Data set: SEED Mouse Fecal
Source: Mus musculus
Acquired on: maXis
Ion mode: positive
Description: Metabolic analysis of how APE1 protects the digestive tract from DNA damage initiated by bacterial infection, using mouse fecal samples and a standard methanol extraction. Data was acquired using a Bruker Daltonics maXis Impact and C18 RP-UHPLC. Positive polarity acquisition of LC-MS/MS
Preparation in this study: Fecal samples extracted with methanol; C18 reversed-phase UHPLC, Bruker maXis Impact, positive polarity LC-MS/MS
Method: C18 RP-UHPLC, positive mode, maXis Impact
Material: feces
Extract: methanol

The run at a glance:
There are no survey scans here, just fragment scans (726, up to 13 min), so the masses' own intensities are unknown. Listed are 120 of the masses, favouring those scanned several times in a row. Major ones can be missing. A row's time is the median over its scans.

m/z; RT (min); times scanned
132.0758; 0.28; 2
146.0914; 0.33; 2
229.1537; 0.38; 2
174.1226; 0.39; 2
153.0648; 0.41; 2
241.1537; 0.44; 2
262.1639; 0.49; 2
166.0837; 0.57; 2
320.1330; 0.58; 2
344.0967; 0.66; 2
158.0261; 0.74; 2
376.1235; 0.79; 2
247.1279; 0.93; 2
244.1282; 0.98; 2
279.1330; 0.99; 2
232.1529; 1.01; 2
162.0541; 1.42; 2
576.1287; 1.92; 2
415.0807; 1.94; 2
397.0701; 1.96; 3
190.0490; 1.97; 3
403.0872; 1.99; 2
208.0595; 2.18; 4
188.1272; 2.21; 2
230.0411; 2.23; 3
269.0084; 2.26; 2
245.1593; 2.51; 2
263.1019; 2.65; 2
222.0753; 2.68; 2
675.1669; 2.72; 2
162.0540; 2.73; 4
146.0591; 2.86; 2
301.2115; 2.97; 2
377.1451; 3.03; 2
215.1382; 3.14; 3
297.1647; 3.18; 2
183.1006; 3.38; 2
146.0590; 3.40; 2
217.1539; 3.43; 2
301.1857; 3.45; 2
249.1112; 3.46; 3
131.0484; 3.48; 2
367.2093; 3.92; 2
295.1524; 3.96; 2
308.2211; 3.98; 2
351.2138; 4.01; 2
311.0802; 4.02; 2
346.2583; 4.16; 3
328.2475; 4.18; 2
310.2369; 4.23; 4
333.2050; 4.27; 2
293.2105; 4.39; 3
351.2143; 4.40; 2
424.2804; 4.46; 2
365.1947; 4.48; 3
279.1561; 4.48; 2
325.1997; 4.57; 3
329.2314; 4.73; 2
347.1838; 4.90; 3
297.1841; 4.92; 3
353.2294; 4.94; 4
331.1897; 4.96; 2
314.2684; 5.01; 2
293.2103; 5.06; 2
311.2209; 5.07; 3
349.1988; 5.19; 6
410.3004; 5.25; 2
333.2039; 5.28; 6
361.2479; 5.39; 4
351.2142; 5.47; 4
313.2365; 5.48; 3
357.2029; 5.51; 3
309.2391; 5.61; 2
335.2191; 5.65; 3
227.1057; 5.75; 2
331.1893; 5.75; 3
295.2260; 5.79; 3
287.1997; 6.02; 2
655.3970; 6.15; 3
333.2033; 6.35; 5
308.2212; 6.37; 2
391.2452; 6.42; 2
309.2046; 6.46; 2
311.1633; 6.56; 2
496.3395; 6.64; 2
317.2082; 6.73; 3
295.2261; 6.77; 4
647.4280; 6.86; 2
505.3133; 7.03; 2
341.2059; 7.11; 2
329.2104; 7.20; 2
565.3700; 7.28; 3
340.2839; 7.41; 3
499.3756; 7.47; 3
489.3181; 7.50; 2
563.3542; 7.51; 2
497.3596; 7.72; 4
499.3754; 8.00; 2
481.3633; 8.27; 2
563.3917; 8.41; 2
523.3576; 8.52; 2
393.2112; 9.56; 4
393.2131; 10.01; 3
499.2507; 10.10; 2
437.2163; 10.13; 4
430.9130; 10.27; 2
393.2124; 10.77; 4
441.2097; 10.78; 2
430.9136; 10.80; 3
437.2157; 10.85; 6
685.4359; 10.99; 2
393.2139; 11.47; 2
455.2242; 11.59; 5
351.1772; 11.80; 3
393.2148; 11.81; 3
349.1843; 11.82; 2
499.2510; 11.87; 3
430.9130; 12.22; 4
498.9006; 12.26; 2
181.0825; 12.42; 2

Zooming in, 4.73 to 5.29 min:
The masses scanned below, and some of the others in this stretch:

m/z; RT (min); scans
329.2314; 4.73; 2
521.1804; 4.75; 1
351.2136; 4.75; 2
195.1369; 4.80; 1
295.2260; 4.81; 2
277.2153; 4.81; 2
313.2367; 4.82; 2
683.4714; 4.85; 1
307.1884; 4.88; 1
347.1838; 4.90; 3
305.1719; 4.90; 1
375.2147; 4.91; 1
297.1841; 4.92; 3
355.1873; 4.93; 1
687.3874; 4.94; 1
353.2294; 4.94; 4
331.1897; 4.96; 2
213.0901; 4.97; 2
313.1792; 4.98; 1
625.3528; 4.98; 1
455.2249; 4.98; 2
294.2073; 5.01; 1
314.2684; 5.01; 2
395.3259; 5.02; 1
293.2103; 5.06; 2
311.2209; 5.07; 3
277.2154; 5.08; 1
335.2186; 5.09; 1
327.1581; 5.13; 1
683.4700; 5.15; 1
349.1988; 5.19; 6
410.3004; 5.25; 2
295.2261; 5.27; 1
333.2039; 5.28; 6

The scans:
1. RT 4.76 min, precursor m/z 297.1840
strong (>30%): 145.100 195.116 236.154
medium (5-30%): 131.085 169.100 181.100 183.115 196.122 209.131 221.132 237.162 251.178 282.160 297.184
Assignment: Ion formula C20H25O2+; adduct and structure open. (p = 1.00).
Assigned peaks:
131.085 C10H11+ loss of C10H14O2
145.100 C11H13+ loss of C9H12O2
169.100 C13H13+ loss of C7H12O2
181.100 C14H13+ loss of C6H12O2
195.116 C15H15+ loss of C5H10O2
209.131 C16H17+ loss of C4H8O2
221.132 C17H17+ loss of C3H8O2
236.154 C18H20+•
237.162 C18H21+ loss of C2H4O2
251.178 C19H23+ loss of CH2O2
282.160 C19H22O2+•
297.184 C20H25O2+ (precursor)

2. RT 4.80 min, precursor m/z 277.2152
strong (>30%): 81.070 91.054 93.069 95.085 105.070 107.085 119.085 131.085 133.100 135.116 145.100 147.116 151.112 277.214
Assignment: Ion formula C18H29O2+; adduct and structure open. (p = 1.00).
Assigned peaks:
81.070 C6H9+ loss of C12H20O2
91.054 C7H7+ loss of C11H22O2
93.069 C7H9+ loss of C11H20O2
95.085 C7H11+ loss of C11H18O2
105.070 C8H9+ loss of C10H20O2
107.085 C8H11+ loss of C10H18O2
119.085 C9H11+ loss of C9H18O2
131.085 C10H11+ loss of C8H18O2
135.116 C10H15+ loss of C8H14O2
145.100 C11H13+ loss of C7H16O2
147.116 C11H15+ loss of C7H14O2
277.214 C18H29O2+ (precursor)

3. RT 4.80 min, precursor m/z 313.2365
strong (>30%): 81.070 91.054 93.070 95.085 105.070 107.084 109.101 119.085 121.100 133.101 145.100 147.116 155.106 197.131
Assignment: Ion formula C18H33O4+; adduct and structure open. (p = 1.00).
Assigned peaks:
81.070 C6H9+
91.054 C7H7+
93.070 C7H9+
95.085 C7H11+
105.070 C8H9+
107.084 C8H11+
109.101 C8H13+
119.085 C9H11+
121.100 C9H13+ loss of C9H20O4
145.100 C11H13+
147.116 C11H15+
155.106 C9H15O2+ loss of C9H18O2
197.131 C15H17+

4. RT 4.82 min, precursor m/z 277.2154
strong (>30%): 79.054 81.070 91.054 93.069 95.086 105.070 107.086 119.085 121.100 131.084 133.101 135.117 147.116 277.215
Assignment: Ion formula C18H29O2+; adduct and structure open. (p = 1.00).
Assigned peaks:
79.054 C6H7+ loss of C12H22O2
81.070 C6H9+ loss of C12H20O2
91.054 C7H7+ loss of C11H22O2
93.069 C7H9+ loss of C11H20O2
105.070 C8H9+ loss of C10H20O2
119.085 C9H11+ loss of C9H18O2
121.100 C9H13+ loss of C9H16O2
131.084 C10H11+ loss of C8H18O2
135.117 C10H15+ loss of C8H14O2
147.116 C11H15+ loss of C7H14O2
277.215 C18H29O2+ (precursor)

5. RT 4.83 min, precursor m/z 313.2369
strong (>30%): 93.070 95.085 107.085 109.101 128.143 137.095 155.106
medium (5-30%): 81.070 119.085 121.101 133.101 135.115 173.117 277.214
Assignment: Ion formula C18H33O4+; adduct and structure open. (p = 1.00).
Assigned peaks:
81.070 C6H9+
93.070 C7H9+
95.085 C7H11+
107.085 C8H11+
109.101 C8H13+
119.085 C9H11+
121.101 C9H13+ loss of C9H20O4
135.115 C10H15+ loss of C8H18O4
137.095 C9H13O+ loss of C9H20O3
155.106 C9H15O2+ loss of C9H18O2
277.214 C18H29O2+ loss of 2 H2O

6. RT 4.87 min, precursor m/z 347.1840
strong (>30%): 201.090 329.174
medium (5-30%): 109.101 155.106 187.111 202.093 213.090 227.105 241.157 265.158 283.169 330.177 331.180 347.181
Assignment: Ion formula C20H27O5+; adduct and structure open. (p = 1.00).
Assigned peaks:
109.101 C8H13+
155.106 C9H15O2+ loss of C11H12O3
187.111 C13H15O+ loss of C7H12O4
201.090 C13H13O2+ loss of C7H14O3
213.090 C14H13O2+ loss of C6H14O3
227.105 C15H15O2+ loss of C5H12O3
241.157 C17H21O+ loss of C3H6O4
265.158 C19H21O+
283.169 C19H23O2+ loss of CH2O2 + H2O
329.174 C20H25O4+ loss of H2O
347.181 C20H27O5+ (precursor)

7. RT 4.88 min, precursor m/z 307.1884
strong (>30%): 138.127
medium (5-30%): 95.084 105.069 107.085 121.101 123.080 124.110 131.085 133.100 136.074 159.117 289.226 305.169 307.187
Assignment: Tentative composition C18H27O4+.

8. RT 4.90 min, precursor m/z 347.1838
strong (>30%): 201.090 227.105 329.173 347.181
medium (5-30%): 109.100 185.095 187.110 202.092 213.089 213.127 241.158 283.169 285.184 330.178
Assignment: Ion formula C20H27O5+; adduct and structure open. (p = 1.00).
Assigned peaks:
109.100 C8H13+
185.095 C13H13O+ loss of C7H14O4
187.110 C13H15O+ loss of C7H12O4
201.090 C13H13O2+ loss of C7H14O3
213.089 C14H13O2+ loss of C6H14O3
213.127 C15H17O+ loss of C5H10O4
227.105 C15H15O2+ loss of C5H12O3
241.158 C17H21O+ loss of C3H6O4
283.169 C19H23O2+ loss of CH2O2 + H2O
285.184 C19H25O2+ loss of CH2O3
329.173 C20H25O4+ loss of H2O
347.181 C20H27O5+ (precursor)

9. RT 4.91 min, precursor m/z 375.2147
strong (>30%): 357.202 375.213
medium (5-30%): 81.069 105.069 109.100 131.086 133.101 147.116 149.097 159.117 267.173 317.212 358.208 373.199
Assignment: Tentative composition C20H32NaO5+. This spectrum alone may not be enough to confirm it. (p = 0.54).
Possible structures for C20H32O5 [M+Na]+ (probability):
7% Neorustmicin D, CCC1OC(=O)C(C)C(O)C(=O)CC(C)=CC(C)C(O)C(C)=CC1C
4% Narbonolide, CCC1OC(=O)C(C)C(=O)C(C)C(O)C(C)CC(C)C(=O)C=CC1C
3% Neorustmicin C, CCC1OC(=O)C(C)C(O)C(C)=CC(=O)CC(C)C(O)C(C)=CC1C
86% not listed
Assigned peaks:
81.069 C6H9+
105.069 C8H9+
109.100 C8H13+
131.086 C10H11+
147.116 C11H15+
159.117 C12H15+
267.173 C19H23O+
357.202 C20H30NaO4+ loss of H2O
375.213 C20H32NaO5+ (precursor)

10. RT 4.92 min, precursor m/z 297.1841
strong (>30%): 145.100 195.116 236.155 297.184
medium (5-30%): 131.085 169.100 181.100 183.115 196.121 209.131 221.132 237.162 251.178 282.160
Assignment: Ion formula C20H25O2+; adduct and structure open. (p = 1.00).
Assigned peaks:
131.085 C10H11+ loss of C10H14O2
145.100 C11H13+ loss of C9H12O2
169.100 C13H13+ loss of C7H12O2
181.100 C14H13+ loss of C6H12O2
183.115 C14H15+ loss of C6H10O2
195.116 C15H15+ loss of C5H10O2
209.131 C16H17+ loss of C4H8O2
221.132 C17H17+ loss of C3H8O2
236.155 C18H20+•
237.162 C18H21+ loss of C2H4O2
251.178 C19H23+ loss of CH2O2
282.160 C19H22O2+•
297.184 C20H25O2+ (precursor)

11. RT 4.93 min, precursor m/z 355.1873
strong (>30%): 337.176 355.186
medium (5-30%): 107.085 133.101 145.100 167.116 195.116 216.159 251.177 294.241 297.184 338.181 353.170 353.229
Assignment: Likely formula C20H28O4 ([M+Na]+, ion C20H28NaO4+). (p = 0.79).
Assigned peaks:
107.085 C8H11+
145.100 C11H13+
195.116 C15H15+
297.184 C20H25O2+
337.176 C20H26NaO3+ loss of H2O
355.186 C20H28NaO4+ (precursor)

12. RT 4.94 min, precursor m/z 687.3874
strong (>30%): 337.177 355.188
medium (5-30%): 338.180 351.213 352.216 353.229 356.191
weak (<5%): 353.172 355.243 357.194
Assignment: Appears at about the same time as scan 11, and together they fit one molecule, C20H28O4, as [M+Na]+ there and [2M+Na]+ here. The ion is then C40H56NaO8+.
Assigned peaks:
355.243 C18H36NaO5+

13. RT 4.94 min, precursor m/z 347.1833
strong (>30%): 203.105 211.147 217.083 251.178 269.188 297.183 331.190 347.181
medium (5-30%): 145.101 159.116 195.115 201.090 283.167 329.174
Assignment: Mass differences fit CH2O2 + H2O to 283.167. Formula candidates: C20H27O5+ 0.89. If C20H27O5+: assigned product ions: 329.174 C20H25O4+, 283.167 C19H23O2+, 269.188 C19H25O+, 251.178 C19H23+, 211.147 C16H19+, 203.105 C13H15O2+, 201.090 C13H13O2+, 195.115 C15H15+, 159.116 C12H15+, 145.101 C11H13+. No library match. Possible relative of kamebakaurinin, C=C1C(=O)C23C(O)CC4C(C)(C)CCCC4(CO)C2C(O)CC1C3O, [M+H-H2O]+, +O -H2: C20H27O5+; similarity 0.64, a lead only.

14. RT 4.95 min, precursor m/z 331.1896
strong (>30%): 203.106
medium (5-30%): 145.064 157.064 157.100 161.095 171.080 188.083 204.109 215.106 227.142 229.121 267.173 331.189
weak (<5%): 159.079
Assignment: Ion formula C20H27O4+; adduct and structure open. (p = 1.00).
Assigned peaks:
145.064 C10H9O+ loss of C10H18O3
157.064 C11H9O+ loss of C9H18O3
157.100 C12H13+ loss of C8H14O4
159.079 C11H11O+ loss of C9H16O3
161.095 C11H13O+ loss of C9H14O3
171.080 C12H11O+ loss of C8H16O3
203.106 C13H15O2+ loss of C7H12O2
215.106 C14H15O2+ loss of C6H12O2
227.142 C16H19O+ loss of C4H8O3
229.121 C15H17O2+ loss of C5H10O2
267.173 C19H23O+ loss of CH2O2 + H2O
331.189 C20H27O4+ (precursor)

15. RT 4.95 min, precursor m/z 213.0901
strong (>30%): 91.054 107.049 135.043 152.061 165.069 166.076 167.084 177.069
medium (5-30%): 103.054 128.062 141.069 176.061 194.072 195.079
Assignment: Ion formula C14H13O2+; adduct and structure open. (p = 1.00).
Assigned peaks:
91.054 C7H7+ loss of C7H6O2
103.054 C8H7+ loss of C6H6O2
107.049 C7H7O+ loss of C7H6O
128.062 C10H8+•
135.043 C8H7O2+ loss of C6H6
141.069 C11H9+ loss of C3H4O2
152.061 C12H8+•
165.069 C13H9+ loss of CH4O2
166.076 C13H10+•
167.084 C13H11+ loss of CH2O2
176.061 C14H8+•
177.069 C14H9+ loss of 2 H2O
194.072 C14H10O+•
195.079 C14H11O+ loss of H2O

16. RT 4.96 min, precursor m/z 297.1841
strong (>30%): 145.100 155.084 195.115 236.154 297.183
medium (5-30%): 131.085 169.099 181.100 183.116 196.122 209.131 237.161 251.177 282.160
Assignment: Elutes with scan 11, and the two masses fit one molecule, C20H28O4, as [M+Na]+ there and [M+H-2H2O]+ here. So this ion is probably C20H25O2+.
Assigned peaks:
131.085 C10H11+ loss of C10H14O2
145.100 C11H13+ loss of C9H12O2
155.084 C12H11+ loss of C8H14O2
181.100 C14H13+ loss of C6H12O2
183.116 C14H15+ loss of C6H10O2
195.115 C15H15+ loss of C5H10O2
209.131 C16H17+ loss of C4H8O2
236.154 C18H20+•
237.161 C18H21+ loss of C2H4O2
251.177 C19H23+ loss of CH2O2
282.160 C19H22O2+•
297.183 C20H25O2+ (precursor)

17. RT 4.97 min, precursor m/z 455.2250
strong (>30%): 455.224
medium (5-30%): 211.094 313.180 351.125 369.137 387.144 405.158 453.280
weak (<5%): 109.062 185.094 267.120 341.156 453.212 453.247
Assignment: Tentative composition C21H36NaO9+. A better scan would help confirm this.

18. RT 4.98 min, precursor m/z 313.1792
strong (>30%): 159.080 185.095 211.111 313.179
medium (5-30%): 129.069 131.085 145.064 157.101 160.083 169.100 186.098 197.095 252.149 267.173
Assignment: Ion formula C20H25O3+; adduct and structure open. (p = 1.00).
Assigned peaks:
129.069 C10H9+ loss of C10H16O3
131.085 C10H11+ loss of C10H14O3
145.064 C10H9O+ loss of C10H16O2
157.101 C12H13+ loss of C8H12O3
159.080 C11H11O+ loss of C9H14O2
169.100 C13H13+ loss of C7H12O3
185.095 C13H13O+ loss of C7H12O2
197.095 C14H13O+ loss of C6H12O2
211.111 C15H15O+ loss of C5H10O2
252.149 C18H20O+•
267.173 C19H23O+ loss of CH2O2
313.179 C20H25O3+ (precursor)

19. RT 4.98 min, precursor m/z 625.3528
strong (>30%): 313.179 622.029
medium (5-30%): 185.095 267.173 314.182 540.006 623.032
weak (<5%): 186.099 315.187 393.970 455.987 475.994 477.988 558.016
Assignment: Tentative composition C40H49O6+. Some main peaks are unassigned, so the spectrum may be mixed.

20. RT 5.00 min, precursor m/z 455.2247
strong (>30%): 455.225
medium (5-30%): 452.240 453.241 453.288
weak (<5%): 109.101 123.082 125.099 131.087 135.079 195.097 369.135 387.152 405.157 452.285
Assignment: Tentative composition C21H36NaO9+. A better scan would help confirm this.

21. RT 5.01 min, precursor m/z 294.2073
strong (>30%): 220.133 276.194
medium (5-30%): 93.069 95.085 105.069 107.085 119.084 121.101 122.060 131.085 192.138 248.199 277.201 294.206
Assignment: Tentative composition C17H28NO3+. May be an in-source fragment. (p = 0.74).
Assigned peaks:
93.069 C7H9+
95.085 C7H11+ loss of C10H17NO3
105.069 C8H9+ loss of C9H19NO3
107.085 C8H11+ loss of C9H17NO3
119.084 C9H11+ loss of C8H17NO3
121.101 C9H13+ loss of C8H15NO3
122.060 C7H8NO+ loss of C10H20O2
131.085 C10H11+ loss of C7H17NO3
192.138 C12H18NO+ loss of C5H10O2
220.133 C13H18NO2+ loss of C4H10O
248.199 C16H26NO+ loss of CH2O2
276.194 C17H26NO2+ loss of H2O
277.201 C17H27NO2+•
294.206 C17H28NO3+ (precursor)

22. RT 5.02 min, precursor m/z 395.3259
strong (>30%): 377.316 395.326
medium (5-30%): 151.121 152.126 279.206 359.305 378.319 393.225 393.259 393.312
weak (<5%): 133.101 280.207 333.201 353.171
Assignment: Mass differences fit H2O to 377.316. Formula candidates: C23H43N2O3+ 0.94. Top candidate: [M+H]+ of C23H42N2O3. If C23H43N2O3+: assigned ions: 377.316 C23H41N2O2+, 359.305 C23H39N2O+, 279.206 C16H27N2O2+, 151.121 C9H15N2+. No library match.

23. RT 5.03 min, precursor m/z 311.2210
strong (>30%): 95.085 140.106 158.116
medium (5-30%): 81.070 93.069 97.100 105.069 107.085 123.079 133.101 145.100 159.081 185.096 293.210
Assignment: Ion formula C18H31O4+; adduct and structure open. (p = 0.98).
Assigned peaks:
81.070 C6H9+
93.069 C7H9+
95.085 C7H11+
97.100 C7H13+
105.069 C8H9+
107.085 C8H11+
123.079 C8H11O+ loss of C10H20O3
145.100 C11H13+
293.210 C18H29O3+ loss of H2O

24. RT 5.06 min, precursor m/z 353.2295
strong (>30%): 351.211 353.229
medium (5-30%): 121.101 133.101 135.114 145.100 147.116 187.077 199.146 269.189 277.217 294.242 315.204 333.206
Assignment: Ion formula C20H33O5+; adduct and structure open. A better scan would help confirm this.

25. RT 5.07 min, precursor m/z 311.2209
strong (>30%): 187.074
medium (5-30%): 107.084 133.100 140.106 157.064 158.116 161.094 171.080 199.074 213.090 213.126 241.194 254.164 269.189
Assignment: Tentative composition C18H31O4+. Some main peaks are unassigned, so the spectrum may be mixed.

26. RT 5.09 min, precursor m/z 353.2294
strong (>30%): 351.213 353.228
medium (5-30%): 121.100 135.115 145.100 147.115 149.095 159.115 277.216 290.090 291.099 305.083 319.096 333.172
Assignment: Ion formula C20H33O5+; adduct and structure open. A better scan would help confirm this.

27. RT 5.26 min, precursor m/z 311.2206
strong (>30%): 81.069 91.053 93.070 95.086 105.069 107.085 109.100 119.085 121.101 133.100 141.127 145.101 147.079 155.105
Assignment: Ion formula C18H31O4+; adduct and structure open. (p = 1.00).
Assigned peaks:
81.069 C6H9+
93.070 C7H9+
95.086 C7H11+
105.069 C8H9+
107.085 C8H11+
109.100 C8H13+
119.085 C9H11+ loss of C9H20O4
121.101 C9H13+ loss of C9H18O4
141.127 C9H17O+ loss of C9H14O3
145.101 C11H13+
147.079 C10H11O+
155.105 C9H15O2+ loss of C9H16O2

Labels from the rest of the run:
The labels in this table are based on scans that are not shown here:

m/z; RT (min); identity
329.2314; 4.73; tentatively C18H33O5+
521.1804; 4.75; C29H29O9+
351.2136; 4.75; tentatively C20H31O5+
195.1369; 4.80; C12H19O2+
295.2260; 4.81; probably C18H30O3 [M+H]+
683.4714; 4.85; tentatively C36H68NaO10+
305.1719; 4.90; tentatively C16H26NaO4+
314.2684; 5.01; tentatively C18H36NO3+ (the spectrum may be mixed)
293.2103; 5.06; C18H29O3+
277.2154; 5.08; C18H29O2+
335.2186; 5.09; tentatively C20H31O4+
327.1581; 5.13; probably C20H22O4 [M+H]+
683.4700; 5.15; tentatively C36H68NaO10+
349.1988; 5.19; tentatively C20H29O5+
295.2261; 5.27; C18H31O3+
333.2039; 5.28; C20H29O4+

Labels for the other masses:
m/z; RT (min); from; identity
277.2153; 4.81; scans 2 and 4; C18H29O2+
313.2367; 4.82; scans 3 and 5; C18H33O4+
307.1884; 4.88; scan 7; tentatively C18H27O4+
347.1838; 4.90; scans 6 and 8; C20H27O5+
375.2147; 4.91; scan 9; tentatively C20H32NaO5+
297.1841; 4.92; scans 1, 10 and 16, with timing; probably [M+H-2H2O]+ of the molecule that gives 355.1873 (C20H28O4)
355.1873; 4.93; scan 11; probably C20H28O4 [M+Na]+
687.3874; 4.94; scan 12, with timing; probably [2M+Na]+ of the molecule that gives 355.1873 (C20H28O4)
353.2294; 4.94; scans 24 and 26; probably C20H33O5+
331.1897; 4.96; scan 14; C20H27O4+
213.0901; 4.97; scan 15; C14H13O2+
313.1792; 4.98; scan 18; C20H25O3+
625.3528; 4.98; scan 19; tentatively C40H49O6+ (the spectrum may be mixed)
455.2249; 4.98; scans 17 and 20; tentatively C21H36NaO9+
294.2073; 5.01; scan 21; tentatively C17H28NO3+
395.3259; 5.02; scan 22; unknown
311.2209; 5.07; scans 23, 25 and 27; C18H31O4+
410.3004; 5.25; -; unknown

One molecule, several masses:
- At 4.93 min, 3 masses probably come from one molecule, C20H28O4: 355.1873 [M+Na]+, 297.1841 [M+H-2H2O]+ and 687.3874 [2M+Na]+.